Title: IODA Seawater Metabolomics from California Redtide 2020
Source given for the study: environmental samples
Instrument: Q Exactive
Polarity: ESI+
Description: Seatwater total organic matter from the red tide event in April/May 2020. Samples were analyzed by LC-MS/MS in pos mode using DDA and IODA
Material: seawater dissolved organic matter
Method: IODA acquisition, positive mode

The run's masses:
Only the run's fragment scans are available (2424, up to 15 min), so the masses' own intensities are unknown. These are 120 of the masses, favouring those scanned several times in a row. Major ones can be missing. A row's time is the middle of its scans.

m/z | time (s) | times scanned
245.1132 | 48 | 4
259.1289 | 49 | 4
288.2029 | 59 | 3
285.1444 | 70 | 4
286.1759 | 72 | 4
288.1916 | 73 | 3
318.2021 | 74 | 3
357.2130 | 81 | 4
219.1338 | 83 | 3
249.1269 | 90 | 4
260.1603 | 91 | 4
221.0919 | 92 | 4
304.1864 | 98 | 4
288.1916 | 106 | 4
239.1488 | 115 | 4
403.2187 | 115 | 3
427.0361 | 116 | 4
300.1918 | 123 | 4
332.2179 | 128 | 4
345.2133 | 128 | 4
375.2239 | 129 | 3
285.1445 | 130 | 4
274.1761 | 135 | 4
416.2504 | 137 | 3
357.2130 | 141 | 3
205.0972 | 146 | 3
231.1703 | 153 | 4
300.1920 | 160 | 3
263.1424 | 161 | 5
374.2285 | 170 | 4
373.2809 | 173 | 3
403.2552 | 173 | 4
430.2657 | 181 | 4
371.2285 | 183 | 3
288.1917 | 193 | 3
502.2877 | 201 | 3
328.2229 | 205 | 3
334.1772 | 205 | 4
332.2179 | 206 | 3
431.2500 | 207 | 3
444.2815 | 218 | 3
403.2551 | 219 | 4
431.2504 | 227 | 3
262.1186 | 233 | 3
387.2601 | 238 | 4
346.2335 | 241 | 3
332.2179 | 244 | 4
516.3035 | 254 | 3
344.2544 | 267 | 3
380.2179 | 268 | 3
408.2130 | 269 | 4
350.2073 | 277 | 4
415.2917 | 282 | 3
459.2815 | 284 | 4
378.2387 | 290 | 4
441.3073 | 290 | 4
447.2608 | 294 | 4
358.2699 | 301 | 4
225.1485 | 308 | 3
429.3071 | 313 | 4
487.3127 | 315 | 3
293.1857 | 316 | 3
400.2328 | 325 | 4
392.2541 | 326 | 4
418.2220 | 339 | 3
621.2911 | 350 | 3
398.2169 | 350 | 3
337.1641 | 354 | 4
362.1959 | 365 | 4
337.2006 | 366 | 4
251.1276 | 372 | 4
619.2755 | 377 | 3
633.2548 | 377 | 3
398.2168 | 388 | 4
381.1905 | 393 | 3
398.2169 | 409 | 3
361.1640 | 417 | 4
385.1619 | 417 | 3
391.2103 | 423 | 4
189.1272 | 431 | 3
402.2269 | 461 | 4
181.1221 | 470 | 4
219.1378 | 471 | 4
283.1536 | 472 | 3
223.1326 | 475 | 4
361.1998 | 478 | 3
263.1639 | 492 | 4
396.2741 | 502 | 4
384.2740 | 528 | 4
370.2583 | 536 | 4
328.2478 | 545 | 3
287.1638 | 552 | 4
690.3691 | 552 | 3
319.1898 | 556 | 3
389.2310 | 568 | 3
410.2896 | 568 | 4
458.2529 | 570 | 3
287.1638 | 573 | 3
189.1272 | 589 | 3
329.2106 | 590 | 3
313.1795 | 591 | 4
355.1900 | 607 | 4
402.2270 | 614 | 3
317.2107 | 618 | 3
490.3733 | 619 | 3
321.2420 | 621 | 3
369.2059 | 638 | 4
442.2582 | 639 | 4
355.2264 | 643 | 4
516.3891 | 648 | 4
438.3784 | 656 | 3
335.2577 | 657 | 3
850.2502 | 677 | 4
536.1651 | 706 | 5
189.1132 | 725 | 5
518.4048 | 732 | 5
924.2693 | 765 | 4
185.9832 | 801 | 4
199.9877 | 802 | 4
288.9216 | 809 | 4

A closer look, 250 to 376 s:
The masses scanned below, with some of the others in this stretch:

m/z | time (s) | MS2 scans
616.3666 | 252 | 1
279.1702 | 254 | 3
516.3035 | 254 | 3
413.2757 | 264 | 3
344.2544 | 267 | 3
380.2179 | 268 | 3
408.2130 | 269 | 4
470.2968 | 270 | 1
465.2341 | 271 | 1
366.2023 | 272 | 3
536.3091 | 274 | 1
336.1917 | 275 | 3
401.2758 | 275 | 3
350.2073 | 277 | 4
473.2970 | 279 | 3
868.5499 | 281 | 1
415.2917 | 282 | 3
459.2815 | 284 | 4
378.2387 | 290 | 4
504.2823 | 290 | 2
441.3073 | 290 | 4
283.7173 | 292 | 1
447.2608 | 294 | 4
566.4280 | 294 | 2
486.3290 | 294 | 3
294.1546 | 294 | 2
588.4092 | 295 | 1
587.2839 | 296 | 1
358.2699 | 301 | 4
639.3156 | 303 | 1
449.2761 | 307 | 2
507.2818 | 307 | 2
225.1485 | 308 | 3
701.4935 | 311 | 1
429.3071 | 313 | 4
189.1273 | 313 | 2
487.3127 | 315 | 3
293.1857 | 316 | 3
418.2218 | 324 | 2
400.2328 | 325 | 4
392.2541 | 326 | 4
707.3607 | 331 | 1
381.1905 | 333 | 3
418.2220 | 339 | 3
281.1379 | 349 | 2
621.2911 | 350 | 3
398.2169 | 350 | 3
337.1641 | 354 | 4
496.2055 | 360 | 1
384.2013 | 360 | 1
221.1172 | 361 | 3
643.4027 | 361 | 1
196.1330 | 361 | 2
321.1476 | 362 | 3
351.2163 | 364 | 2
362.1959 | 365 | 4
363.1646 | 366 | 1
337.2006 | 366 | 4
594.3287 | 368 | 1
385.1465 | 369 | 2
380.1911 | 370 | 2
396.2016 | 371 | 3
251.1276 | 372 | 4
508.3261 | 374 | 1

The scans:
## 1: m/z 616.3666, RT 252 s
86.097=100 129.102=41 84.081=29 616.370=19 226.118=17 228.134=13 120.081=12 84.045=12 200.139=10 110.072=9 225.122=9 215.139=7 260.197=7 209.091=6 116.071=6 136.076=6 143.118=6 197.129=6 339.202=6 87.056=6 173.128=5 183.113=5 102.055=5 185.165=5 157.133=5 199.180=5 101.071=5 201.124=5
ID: Small ions: 173.128 C8H17N2O2+, 157.133 C8H17N2O+, 143.118 C7H15N2O+, 136.076 C8H10NO+, 129.102 C6H13N2O+, 120.081 C8H10N+, 116.071 C5H10NO2+, 110.072 C5H8N3+, 102.055 C4H8NO2+, 87.056 C3H7N2O+, 86.097 C5H12N+, 84.081 C5H10N+, 84.045 C4H6NO+.

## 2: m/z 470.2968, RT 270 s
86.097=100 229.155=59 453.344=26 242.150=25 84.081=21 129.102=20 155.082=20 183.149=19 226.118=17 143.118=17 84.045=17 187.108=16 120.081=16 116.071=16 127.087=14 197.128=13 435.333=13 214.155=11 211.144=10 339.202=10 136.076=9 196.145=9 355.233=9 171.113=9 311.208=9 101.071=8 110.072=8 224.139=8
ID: Tentatively CCC(C)C(NC(=O)C1CCCN1C(=O)C(CCC(N)=O)NC(=O)C(N)CC(C)C)C(=O)O or a related isomer (C22H39N5O6, [M+H]+). Confidence 0.51.
Peak assignments: 84.045 = C4H6NO+; 84.081 = C5H10N+; 86.097 = C5H12N+; 101.071 = C4H9N2O+; 110.072 = C5H8N3+; 116.071 = C5H10NO2+; 120.081 = C8H10N+; 127.087 = C6H11N2O+; 129.102 = C6H13N2O+; 136.076 = C8H10NO+; 143.118 = C7H15N2O+; 155.082 = C7H11N2O2+; 171.113 = C8H15N2O2+; 183.149 = C10H19N2O+; 187.108 = C8H15N2O3+; 196.145 = C10H18N3O+; 197.128 = C10H17N2O2+; 211.144 = C11H19N2O2+; 214.155 = C10H20N3O2+; 224.139 = C11H18N3O2+; 226.118 = C10H16N3O3+; 229.155 = C11H21N2O3+; 242.150 = C11H20N3O3+; 311.208 = C15H27N4O3+; 339.202 = C16H27N4O4+; 355.233 = C17H31N4O4+

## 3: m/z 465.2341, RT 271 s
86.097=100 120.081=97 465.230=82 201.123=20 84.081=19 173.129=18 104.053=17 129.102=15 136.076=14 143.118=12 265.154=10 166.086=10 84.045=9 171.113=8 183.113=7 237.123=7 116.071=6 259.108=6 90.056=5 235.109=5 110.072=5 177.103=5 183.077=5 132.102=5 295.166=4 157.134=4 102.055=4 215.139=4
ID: Tentative formulas, best first: C22H33N4O7+, score 0.29. Small ions: 173.129 C8H17N2O2+, 171.113 C8H15N2O2+, 143.118 C7H15N2O+, 136.076 C8H10NO+, 129.102 C6H13N2O+, 120.081 C8H10N+, 116.071 C5H10NO2+, 90.056 C3H8NO2+, 86.097 C5H12N+, 84.081 C5H10N+, 84.045 C4H6NO+.

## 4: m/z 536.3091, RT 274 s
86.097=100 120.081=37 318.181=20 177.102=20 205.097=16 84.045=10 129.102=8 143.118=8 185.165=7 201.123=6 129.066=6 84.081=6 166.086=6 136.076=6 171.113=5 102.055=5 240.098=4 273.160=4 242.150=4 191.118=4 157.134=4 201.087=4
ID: Small ions: 171.113 C8H15N2O2+, 143.118 C7H15N2O+, 136.076 C8H10NO+, 129.102 C6H13N2O+, 129.066 C5H9N2O2+, 120.081 C8H10N+, 86.097 C5H12N+, 84.081 C5H10N+, 84.045 C4H6NO+.

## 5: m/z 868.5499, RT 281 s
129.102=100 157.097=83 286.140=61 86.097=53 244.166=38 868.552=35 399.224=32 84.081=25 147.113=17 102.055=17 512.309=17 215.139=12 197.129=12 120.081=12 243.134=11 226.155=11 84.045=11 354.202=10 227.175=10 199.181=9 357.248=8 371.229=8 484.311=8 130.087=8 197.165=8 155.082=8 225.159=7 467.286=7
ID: Small ions: 157.097 C7H13N2O2+, 155.082 C7H11N2O2+, 147.113 C6H15N2O2+, 130.087 C6H12NO2+, 129.102 C6H13N2O+, 120.081 C8H10N+, 102.055 C4H8NO2+, 86.097 C5H12N+, 84.081 C5H10N+, 84.045 C4H6NO+.

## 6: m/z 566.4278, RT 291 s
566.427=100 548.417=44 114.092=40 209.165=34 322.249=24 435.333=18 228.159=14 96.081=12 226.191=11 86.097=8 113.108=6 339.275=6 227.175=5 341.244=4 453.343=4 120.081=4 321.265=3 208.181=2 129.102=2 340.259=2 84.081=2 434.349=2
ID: [M+H]+ of C30H55N5O5; best candidate, uncertain: O=C1CCCCCNC(=O)CCCCCNC(=O)CCCCCNC(=O)CCCCCNC(=O)CCCCCN1. Confidence 0.58.
Peak assignments: 84.081 = C5H10N+; 86.097 = C5H12N+; 96.081 = C6H10N+; 113.108 = C6H13N2+; 114.092 = C6H12NO+; 120.081 = C8H10N+; 129.102 = C6H13N2O+; 208.181 = C12H22N3+; 209.165 = C12H21N2O+; 226.191 = C12H24N3O+; 227.175 = C12H23N2O2+; 228.159 = C12H22NO3+; 322.249 = C18H32N3O2+; 339.275 = C18H35N4O2+; 340.259 = C18H34N3O3+; 341.244 = C18H33N2O4+; 434.349 = C24H44N5O2+; 435.333 = C24H43N4O3+; 453.343 = C24H45N4O4+; 548.417 = C30H54N5O4+ (loss of H2O); 566.427 = C30H56N5O5+ precursor
Possible structures for C30H55N5O5 [M+H]+ (probability): 0.58 O=C1CCCCCNC(=O)CCCCCNC(=O)CCCCCNC(=O)CCCCCNC(=O)CCCCCN1; 0.42 none of these

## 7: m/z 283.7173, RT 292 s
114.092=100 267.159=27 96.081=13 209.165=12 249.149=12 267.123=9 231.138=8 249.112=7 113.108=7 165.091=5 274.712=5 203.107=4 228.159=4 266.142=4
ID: No confident match or formula.

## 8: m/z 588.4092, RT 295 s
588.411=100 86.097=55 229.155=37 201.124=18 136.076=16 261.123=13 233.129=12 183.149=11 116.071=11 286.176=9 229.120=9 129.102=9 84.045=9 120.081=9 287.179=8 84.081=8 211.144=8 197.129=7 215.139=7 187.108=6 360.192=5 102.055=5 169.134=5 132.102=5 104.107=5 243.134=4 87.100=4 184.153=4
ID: Appears at about the same time as scan 6, and the two masses fit one molecule, C30H55N5O5, as [M+H]+ there and [M+Na]+ here. That would make the ion C30H55N5NaO5+.
Peak assignments: 84.045 = C4H6NO+; 84.081 = C5H10N+; 86.097 = C5H12N+; 102.055 = C4H8NO2+; 104.107 = C5H14NO+; 116.071 = C5H10NO2+; 120.081 = C8H10N+; 129.102 = C6H13N2O+; 132.102 = C6H14NO2+; 136.076 = C8H10NO+; 169.134 = C9H17N2O+; 183.149 = C10H19N2O+; 187.108 = C8H15N2O3+; 197.129 = C10H17N2O2+; 201.124 = C9H17N2O3+; 211.144 = C11H19N2O2+; 215.139 = C10H19N2O3+; 229.120 = C13H18NaO2+; 229.155 = C11H21N2O3+; 233.129 = C13H17N2O2+; 243.134 = C11H19N2O4+; 261.123 = C14H17N2O3+; 286.176 = C13H24N3O4+; 287.179 = C22H23+; 360.192 = C19H29NaO5+•; 588.411 = C30H55N5NaO5+ precursor

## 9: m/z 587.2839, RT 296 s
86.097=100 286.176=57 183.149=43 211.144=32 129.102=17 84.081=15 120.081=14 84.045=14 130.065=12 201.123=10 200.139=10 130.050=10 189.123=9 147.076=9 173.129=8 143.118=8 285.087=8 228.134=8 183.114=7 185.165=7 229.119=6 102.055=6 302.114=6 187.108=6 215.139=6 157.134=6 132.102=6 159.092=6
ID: Small ions: 173.129 C8H17N2O2+, 159.092 C10H11N2+, 157.134 C8H17N2O+, 143.118 C7H15N2O+, 132.102 C6H14NO2+, 130.065 C9H8N+, 130.050 C5H8NO3+, 129.102 C6H13N2O+, 120.081 C8H10N+, 102.055 C4H8NO2+, 86.097 C5H12N+, 84.081 C5H10N+, 84.045 C4H6NO+.

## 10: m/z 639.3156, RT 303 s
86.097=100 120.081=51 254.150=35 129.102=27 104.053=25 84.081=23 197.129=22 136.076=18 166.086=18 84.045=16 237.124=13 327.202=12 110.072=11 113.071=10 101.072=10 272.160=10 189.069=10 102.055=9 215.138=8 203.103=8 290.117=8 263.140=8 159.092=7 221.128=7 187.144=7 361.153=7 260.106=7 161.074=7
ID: Likely formula C29H46N6O8S ([M+H]+, ion C29H47N6O8S+). Confidence 0.73.
Peak assignments: 84.045 = C4H6NO+; 84.081 = C5H10N+; 86.097 = C5H12N+; 101.072 = C4H9N2O+; 102.055 = C4H8NO2+; 104.053 = C4H10NS+; 110.072 = C5H8N3+; 113.071 = C5H9N2O+; 120.081 = C8H10N+; 129.102 = C6H13N2O+; 136.076 = C8H10NO+; 159.092 = C10H11N2+; 161.074 = C6H13N2OS+; 166.086 = C9H12NO2+; 187.144 = C9H19N2O2+; 189.069 = C7H13N2O2S+; 197.129 = C10H17N2O2+; 215.138 = C10H19N2O3+; 221.128 = C12H17N2O2+; 237.124 = C12H17N2O3+; 254.150 = C12H20N3O3+; 272.160 = C12H22N3O4+; 290.117 = C11H20N3O4S+; 361.153 = C14H25N4O5S+

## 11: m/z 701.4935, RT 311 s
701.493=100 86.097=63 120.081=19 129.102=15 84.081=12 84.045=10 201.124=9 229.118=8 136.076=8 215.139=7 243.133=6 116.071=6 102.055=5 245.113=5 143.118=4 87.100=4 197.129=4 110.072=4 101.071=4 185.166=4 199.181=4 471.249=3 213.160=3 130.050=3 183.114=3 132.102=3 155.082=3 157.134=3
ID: Small ions: 143.118 C7H15N2O+, 136.076 C8H10NO+, 132.102 C6H14NO2+, 130.050 C5H8NO3+, 129.102 C6H13N2O+, 120.081 C8H10N+, 116.071 C5H10NO2+, 102.055 C4H8NO2+, 101.071 C4H9N2O+, 86.097 C5H12N+, 84.081 C5H10N+, 84.045 C4H6NO+.

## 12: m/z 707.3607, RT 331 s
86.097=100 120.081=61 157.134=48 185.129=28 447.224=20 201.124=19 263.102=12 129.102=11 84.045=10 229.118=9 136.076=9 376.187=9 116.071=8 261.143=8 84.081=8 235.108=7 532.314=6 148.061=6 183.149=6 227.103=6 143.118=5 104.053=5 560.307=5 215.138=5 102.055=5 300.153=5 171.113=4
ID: Small ions: 157.134 C8H17N2O+, 148.061 C5H10NO4+, 143.118 C7H15N2O+, 136.076 C8H10NO+, 129.102 C6H13N2O+, 120.081 C8H10N+, 116.071 C5H10NO2+, 86.097 C5H12N+, 84.045 C4H6NO+.

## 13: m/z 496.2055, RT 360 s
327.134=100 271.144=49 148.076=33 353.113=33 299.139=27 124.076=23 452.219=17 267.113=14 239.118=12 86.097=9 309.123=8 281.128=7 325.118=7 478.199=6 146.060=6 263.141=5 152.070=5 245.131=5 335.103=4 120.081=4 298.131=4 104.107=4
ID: Likely formula C26H29N3O7 ([M+H]+, ion C26H30N3O7+). Confidence 0.91.
Peak assignments: 86.097 = C5H12N+; 104.107 = C5H14NO+; 120.081 = C8H10N+; 124.076 = C7H10NO+; 146.060 = C9H8NO+; 148.076 = C9H10NO+; 152.070 = C8H10NO2+; 239.118 = C15H15N2O+; 267.113 = C16H15N2O2+; 271.144 = C16H19N2O2+; 281.128 = C17H17N2O2+; 299.139 = C17H19N2O3+; 309.123 = C18H17N2O3+; 325.118 = C18H17N2O4+; 327.134 = C18H19N2O4+; 335.103 = C19H15N2O4+; 353.113 = C19H17N2O5+; 452.219 = C25H30N3O5+ (loss of CO2); 478.199 = C26H28N3O6+ (loss of H2O)

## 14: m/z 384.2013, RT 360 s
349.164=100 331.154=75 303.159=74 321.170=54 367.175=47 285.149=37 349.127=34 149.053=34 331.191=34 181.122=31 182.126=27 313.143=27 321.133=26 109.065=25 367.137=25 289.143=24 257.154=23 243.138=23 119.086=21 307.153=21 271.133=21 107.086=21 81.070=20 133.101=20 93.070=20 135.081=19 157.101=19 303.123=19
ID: Tentative formulas, best first: C19H30NO7+, score 0.87. If right, neutral C19H26O7, [M+NH4]+. Assuming C19H30NO7+: fragments: 367.175 C19H27O7+, 349.164 C19H25O6+, 331.154 C19H23O5+, 321.170 C18H25O5+, 321.133 C17H21O6+, 313.143 C19H21O4+, 307.153 C17H23O5+, 303.159 C18H23O4+, 303.123 C17H19O5+, 289.143 C17H21O4+, 285.149 C18H21O3+, 271.133 C17H19O3+, 257.154 C17H21O2+, 243.138 C16H19O2+, 181.122 C11H17O2+, 157.101 C12H13+, 135.081 C9H11O+, 119.086 C9H11+, 109.065 C7H9O+, 107.086 C8H11+, 93.070 C7H9+, 81.070 C6H9+. Mass differences fit NH3 to 367.175, H2O + NH3 to 349.164, C8H13NO5 to 181.122.

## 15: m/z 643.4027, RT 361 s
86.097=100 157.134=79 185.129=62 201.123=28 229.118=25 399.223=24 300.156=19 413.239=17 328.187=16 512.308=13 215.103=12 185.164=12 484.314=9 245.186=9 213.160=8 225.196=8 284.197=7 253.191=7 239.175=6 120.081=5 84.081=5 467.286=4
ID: Likely formula C30H54N6O9 ([M+H]+, ion C30H55N6O9+). Confidence 0.99. Class: Carboxylic acids and derivatives.
Peak assignments: 84.081 = C5H10N+; 86.097 = C5H12N+; 120.081 = C8H10N+; 157.134 = C8H17N2O+; 185.129 = C9H17N2O2+; 185.164 = C10H21N2O+; 201.123 = C9H17N2O3+; 213.160 = C11H21N2O2+; 215.103 = C9H15N2O4+; 225.196 = C13H25N2O+; 229.118 = C10H17N2O4+; 239.175 = C13H23N2O2+; 245.186 = C12H25N2O3+; 253.191 = C14H25N2O2+; 284.197 = C14H26N3O3+; 300.156 = C13H22N3O5+; 328.187 = C15H26N3O5+; 399.223 = C18H31N4O6+; 413.239 = C19H33N4O6+; 467.286 = C23H39N4O6+; 484.314 = C23H42N5O6+; 512.308 = C24H42N5O7+

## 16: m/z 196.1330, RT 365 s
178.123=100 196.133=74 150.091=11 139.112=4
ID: Ion formula C11H18NO2+; adduct and structure open. Confidence 1.00.
Peak assignments: 139.112 = C9H15O+ (loss of C2H3NO); 150.091 = C9H12NO+ (loss of C2H6O); 178.123 = C11H16NO+ (loss of H2O); 196.133 = C11H18NO2+ precursor

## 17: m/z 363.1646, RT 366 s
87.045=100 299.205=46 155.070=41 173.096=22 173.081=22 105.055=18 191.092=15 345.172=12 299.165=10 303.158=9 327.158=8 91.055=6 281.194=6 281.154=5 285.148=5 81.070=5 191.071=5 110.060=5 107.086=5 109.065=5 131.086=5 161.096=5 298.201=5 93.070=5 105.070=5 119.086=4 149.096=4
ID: [M+H]+ of C16H26O9; best candidate, uncertain: CC(O)CC(=O)OC(C)CC(=O)OC(C)CC(=O)OC(C)CC(=O)O. Confidence 0.70. Class: Carboxylic acids and derivatives.
Peak assignments: 81.070 = C6H9+; 87.045 = C4H7O2+; 91.055 = C7H7+; 93.070 = C7H9+; 105.055 = C4H9O3+; 105.070 = C8H9+; 107.086 = C8H11+; 109.065 = C7H9O+; 119.086 = C9H11+; 131.086 = C10H11+; 149.096 = C10H13O+; 155.070 = C8H11O3+; 161.096 = C11H13O+; 173.081 = C8H13O4+; 173.096 = C12H13O+; 191.071 = C11H11O3+; 191.092 = C8H15O5+
Possible structures for C16H26O9 [M+H]+ (probability): 0.70 CC(O)CC(=O)OC(C)CC(=O)OC(C)CC(=O)OC(C)CC(=O)O; 0.30 none of these

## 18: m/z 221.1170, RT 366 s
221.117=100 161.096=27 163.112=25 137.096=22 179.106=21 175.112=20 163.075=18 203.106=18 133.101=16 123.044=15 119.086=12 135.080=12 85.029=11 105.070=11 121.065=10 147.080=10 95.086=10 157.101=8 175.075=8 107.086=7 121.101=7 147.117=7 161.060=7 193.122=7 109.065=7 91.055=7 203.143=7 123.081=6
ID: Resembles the [M+H-2H2O]+ spectrum of Dihydroartemisinin (CC1CCC2C(C)C(O)OC3OC4(C)CCC1C32OO4, m/z 249.1485); the precursor differs by -C2H4. Ion formula C13H17O3+. Treat the relationship as a lead only.
Peak assignments: 91.055 = C7H7+; 95.086 = C7H11+; 105.070 = C8H9+; 107.086 = C8H11+; 109.065 = C7H9O+; 119.086 = C9H11+; 121.065 = C8H9O+; 121.101 = C9H13+; 123.044 = C7H7O2+ (loss of C6H10O); 123.081 = C8H11O+ (loss of C5H6O2); 135.080 = C9H11O+ (loss of C4H6O2); 147.117 = C11H15+ (loss of C2H2O3); 157.101 = C12H13+ (loss of CH2O2 + H2O); 161.096 = C11H13O+ (loss of C2H4O2); 163.075 = C10H11O2+ (loss of C3H6O); 163.112 = C11H15O+ (loss of C2H2O2); 175.112 = C12H15O+ (loss of CH2O2); 179.106 = C11H15O2+ (loss of C2H2O); 193.122 = C12H17O2+ (loss of CO); 203.106 = C13H15O2+ (loss of H2O); 221.117 = C13H17O3+ precursor

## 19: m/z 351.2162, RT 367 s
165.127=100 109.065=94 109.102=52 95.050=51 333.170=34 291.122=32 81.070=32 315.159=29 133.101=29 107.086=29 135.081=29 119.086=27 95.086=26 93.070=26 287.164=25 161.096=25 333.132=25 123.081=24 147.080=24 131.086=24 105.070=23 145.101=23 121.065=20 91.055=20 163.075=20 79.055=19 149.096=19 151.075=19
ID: Likely formula C20H30O5 ([M+H]+, ion C20H31O5+). Confidence 0.92.
Peak assignments: 79.055 = C6H7+; 81.070 = C6H9+; 91.055 = C7H7+; 93.070 = C7H9+; 95.050 = C6H7O+; 95.086 = C7H11+; 105.070 = C8H9+; 107.086 = C8H11+; 109.065 = C7H9O+; 109.102 = C8H13+; 119.086 = C9H11+; 121.065 = C8H9O+; 123.081 = C8H11O+; 131.086 = C10H11+; 135.081 = C9H11O+; 149.096 = C10H13O+; 151.075 = C9H11O2+; 161.096 = C11H13O+; 163.075 = C10H11O2+; 165.127 = C11H17O+; 287.164 = C18H23O3+

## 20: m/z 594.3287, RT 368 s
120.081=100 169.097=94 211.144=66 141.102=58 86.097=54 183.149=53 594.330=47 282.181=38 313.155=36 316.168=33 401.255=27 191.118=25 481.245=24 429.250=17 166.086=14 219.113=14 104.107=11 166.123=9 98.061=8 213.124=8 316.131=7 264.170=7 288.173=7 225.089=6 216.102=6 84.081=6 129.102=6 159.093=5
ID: Likely formula C32H43N5O6 ([M+H]+, ion C32H44N5O6+). Confidence 0.99. Class: Polypeptides.
Peak assignments: 84.081 = C5H10N+; 86.097 = C5H12N+; 98.061 = C5H8NO+; 104.107 = C5H14NO+; 120.081 = C8H10N+; 129.102 = C6H13N2O+; 141.102 = C7H13N2O+; 159.093 = C10H11N2+; 166.086 = C9H12NO2+; 166.123 = C10H16NO+; 169.097 = C8H13N2O2+; 183.149 = C10H19N2O+; 191.118 = C11H15N2O+; 211.144 = C11H19N2O2+; 213.124 = C10H17N2O3+; 216.102 = C13H14NO2+; 219.113 = C12H15N2O2+; 264.170 = C14H22N3O2+; 282.181 = C14H24N3O3+; 313.155 = C18H21N2O3+; 401.255 = C22H33N4O3+; 429.250 = C23H33N4O4+; 481.245 = C26H33N4O5+; 594.330 = C32H44N5O6+ precursor

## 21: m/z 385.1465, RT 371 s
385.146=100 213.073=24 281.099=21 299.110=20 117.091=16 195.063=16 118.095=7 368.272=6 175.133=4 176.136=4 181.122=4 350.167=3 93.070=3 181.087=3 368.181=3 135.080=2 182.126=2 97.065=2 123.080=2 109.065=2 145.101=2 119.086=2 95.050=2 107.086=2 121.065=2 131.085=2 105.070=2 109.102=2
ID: Appears at about the same time as scan 17, and the two masses fit one molecule, C16H26O9, as [M+H]+ there and [M+Na]+ here. So this ion is probably C16H26NaO9+.
Peak assignments: 93.070 = C7H9+; 95.050 = C6H7O+; 97.065 = C6H9O+; 105.070 = C8H9+; 107.086 = C8H11+; 109.065 = C7H9O+; 109.102 = C8H13+; 117.091 = C6H13O2+; 119.086 = C9H11+; 121.065 = C8H9O+; 123.080 = C8H11O+; 131.085 = C10H11+; 135.080 = C9H11O+; 175.133 = C9H19O3+; 181.087 = C10H13O3+; 181.122 = C11H17O2+; 195.063 = C8H12NaO4+; 213.073 = C8H14NaO5+; 281.099 = C12H18NaO6+; 299.110 = C12H20NaO7+ (loss of C4H6O2); 385.146 = C16H26NaO9+ precursor
Possible structures for C16H26O9 [M+Na]+ (probability): 0.46 CC(O)CC(=O)OC(C)CC(=O)OC(C)CC(=O)OC(C)CC(=O)O; 0.04 CCC(O)C(=O)OC(CC)C(=O)OC(CC)C(=O)OC(CC)C(=O)O; 0.50 none of these

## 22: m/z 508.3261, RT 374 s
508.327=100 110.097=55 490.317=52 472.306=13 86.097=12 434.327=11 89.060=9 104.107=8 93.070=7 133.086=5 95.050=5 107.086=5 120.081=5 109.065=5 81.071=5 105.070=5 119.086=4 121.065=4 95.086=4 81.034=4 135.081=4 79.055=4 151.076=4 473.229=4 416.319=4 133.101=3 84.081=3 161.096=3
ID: Ion formula C28H46NO7+; adduct and structure open. Confidence 1.00.
Peak assignments: 79.055 = C6H7+; 81.034 = C5H5O+; 81.071 = C6H9+; 84.081 = C5H10N+; 86.097 = C5H12N+; 93.070 = C7H9+; 95.050 = C6H7O+; 95.086 = C7H11+; 104.107 = C5H14NO+; 105.070 = C8H9+; 107.086 = C8H11+; 109.065 = C7H9O+; 110.097 = C7H12N+; 119.086 = C9H11+; 120.081 = C8H10N+; 121.065 = C8H9O+; 135.081 = C9H11O+; 151.076 = C9H11O2+; 161.096 = C11H13O+; 434.327 = C26H44NO4+ (loss of C2H2O3); 472.306 = C28H42NO5+ (loss of 2 H2O); 490.317 = C28H44NO6+ (loss of H2O); 508.327 = C28H46NO7+ precursor

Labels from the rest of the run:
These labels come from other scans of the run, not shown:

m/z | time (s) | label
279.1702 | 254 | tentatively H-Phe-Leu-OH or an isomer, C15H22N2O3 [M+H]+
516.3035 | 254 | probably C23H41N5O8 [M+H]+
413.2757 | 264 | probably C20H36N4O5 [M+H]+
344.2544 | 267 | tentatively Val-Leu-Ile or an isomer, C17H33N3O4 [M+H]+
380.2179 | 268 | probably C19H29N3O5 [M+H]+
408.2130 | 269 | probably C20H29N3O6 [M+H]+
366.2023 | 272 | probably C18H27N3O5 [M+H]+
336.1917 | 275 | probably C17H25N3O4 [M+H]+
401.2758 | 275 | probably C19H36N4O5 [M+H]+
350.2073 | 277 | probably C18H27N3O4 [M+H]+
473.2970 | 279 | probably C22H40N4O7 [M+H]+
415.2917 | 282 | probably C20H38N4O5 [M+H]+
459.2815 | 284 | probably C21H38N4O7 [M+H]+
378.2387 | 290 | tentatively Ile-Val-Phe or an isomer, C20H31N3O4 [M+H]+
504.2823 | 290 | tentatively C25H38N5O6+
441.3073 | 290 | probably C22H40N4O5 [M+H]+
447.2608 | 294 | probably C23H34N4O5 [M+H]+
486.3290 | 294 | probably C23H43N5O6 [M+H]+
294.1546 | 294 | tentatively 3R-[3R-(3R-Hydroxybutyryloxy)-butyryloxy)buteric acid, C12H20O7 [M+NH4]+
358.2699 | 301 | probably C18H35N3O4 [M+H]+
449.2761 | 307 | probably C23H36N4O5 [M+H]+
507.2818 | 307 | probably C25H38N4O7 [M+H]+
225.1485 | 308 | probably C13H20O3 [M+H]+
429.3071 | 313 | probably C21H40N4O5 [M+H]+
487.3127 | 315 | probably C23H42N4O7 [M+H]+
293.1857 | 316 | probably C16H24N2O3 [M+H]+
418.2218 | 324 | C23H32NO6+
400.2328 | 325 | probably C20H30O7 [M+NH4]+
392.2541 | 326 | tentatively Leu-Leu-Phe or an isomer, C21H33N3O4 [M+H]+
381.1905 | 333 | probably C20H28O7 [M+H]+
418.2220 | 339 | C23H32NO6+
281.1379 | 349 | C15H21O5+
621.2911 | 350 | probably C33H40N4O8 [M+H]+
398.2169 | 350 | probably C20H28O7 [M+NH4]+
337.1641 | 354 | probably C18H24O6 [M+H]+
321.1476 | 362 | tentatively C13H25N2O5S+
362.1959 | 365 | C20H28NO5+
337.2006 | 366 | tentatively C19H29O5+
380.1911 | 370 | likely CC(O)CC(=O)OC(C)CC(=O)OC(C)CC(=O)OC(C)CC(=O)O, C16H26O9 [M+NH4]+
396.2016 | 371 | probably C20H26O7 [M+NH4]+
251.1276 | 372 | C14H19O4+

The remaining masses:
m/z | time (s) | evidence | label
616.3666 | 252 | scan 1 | not assigned
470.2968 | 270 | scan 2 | tentatively CCC(C)C(NC(=O)C1CCCN1C(=O)C(CCC(N)=O)NC(=O)C(N)CC(C)C)C(=O)O or an isomer, C22H39N5O6 [M+H]+
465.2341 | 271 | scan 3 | not assigned
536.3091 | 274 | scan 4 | not assigned
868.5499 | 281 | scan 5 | not assigned
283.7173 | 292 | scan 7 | not assigned
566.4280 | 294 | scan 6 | tentatively O=C1CCCCCNC(=O)CCCCCNC(=O)CCCCCNC(=O)CCCCCNC(=O)CCCCCN1, C30H55N5O5 [M+H]+, usually a lab contaminant
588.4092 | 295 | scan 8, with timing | probably [M+Na]+ of the molecule that gives 566.4280 (C30H55N5O5), usually a lab contaminant
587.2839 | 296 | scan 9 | not assigned
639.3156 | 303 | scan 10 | probably C29H46N6O8S [M+H]+
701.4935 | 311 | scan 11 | not assigned
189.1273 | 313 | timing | probably [M+H-2H2O]+ of the molecule that gives 225.1485 (C13H20O3)
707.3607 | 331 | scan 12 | not assigned
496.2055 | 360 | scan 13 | probably C26H29N3O7 [M+H]+
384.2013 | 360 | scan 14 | not assigned
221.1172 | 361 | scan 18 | C13H17O3+
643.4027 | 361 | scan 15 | probably C30H54N6O9 [M+H]+
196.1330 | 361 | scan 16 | C11H18NO2+
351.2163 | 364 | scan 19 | probably C20H30O5 [M+H]+
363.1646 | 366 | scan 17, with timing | probably [M+H]+ of the molecule that gives 380.1911 (C16H26O9)
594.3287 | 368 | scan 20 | probably C32H43N5O6 [M+H]+
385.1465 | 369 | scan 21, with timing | probably [M+Na]+ of the molecule that gives 380.1911 (C16H26O9)
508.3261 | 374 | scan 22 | C28H46NO7+

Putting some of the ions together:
- At 294 s, 2 masses probably come from one molecule, tentatively O=C1CCCCCNC(=O)CCCCCNC(=O)CCCCCNC(=O)CCCCCNC(=O)CCCCCN1 (C30H55N5O5), usually a lab contaminant: 566.4280 [M+H]+ and 588.4092 [M+Na]+.
- At 308 s, 2 masses probably come from one molecule, C13H20O3: 225.1485 [M+H]+ and 189.1273 [M+H-2H2O]+.
- At 370 s, 3 masses probably come from one molecule, likely CC(O)CC(=O)OC(C)CC(=O)OC(C)CC(=O)OC(C)CC(=O)O (C16H26O9): 380.1911 [M+NH4]+, 363.1646 [M+H]+ and 385.1465 [M+Na]+.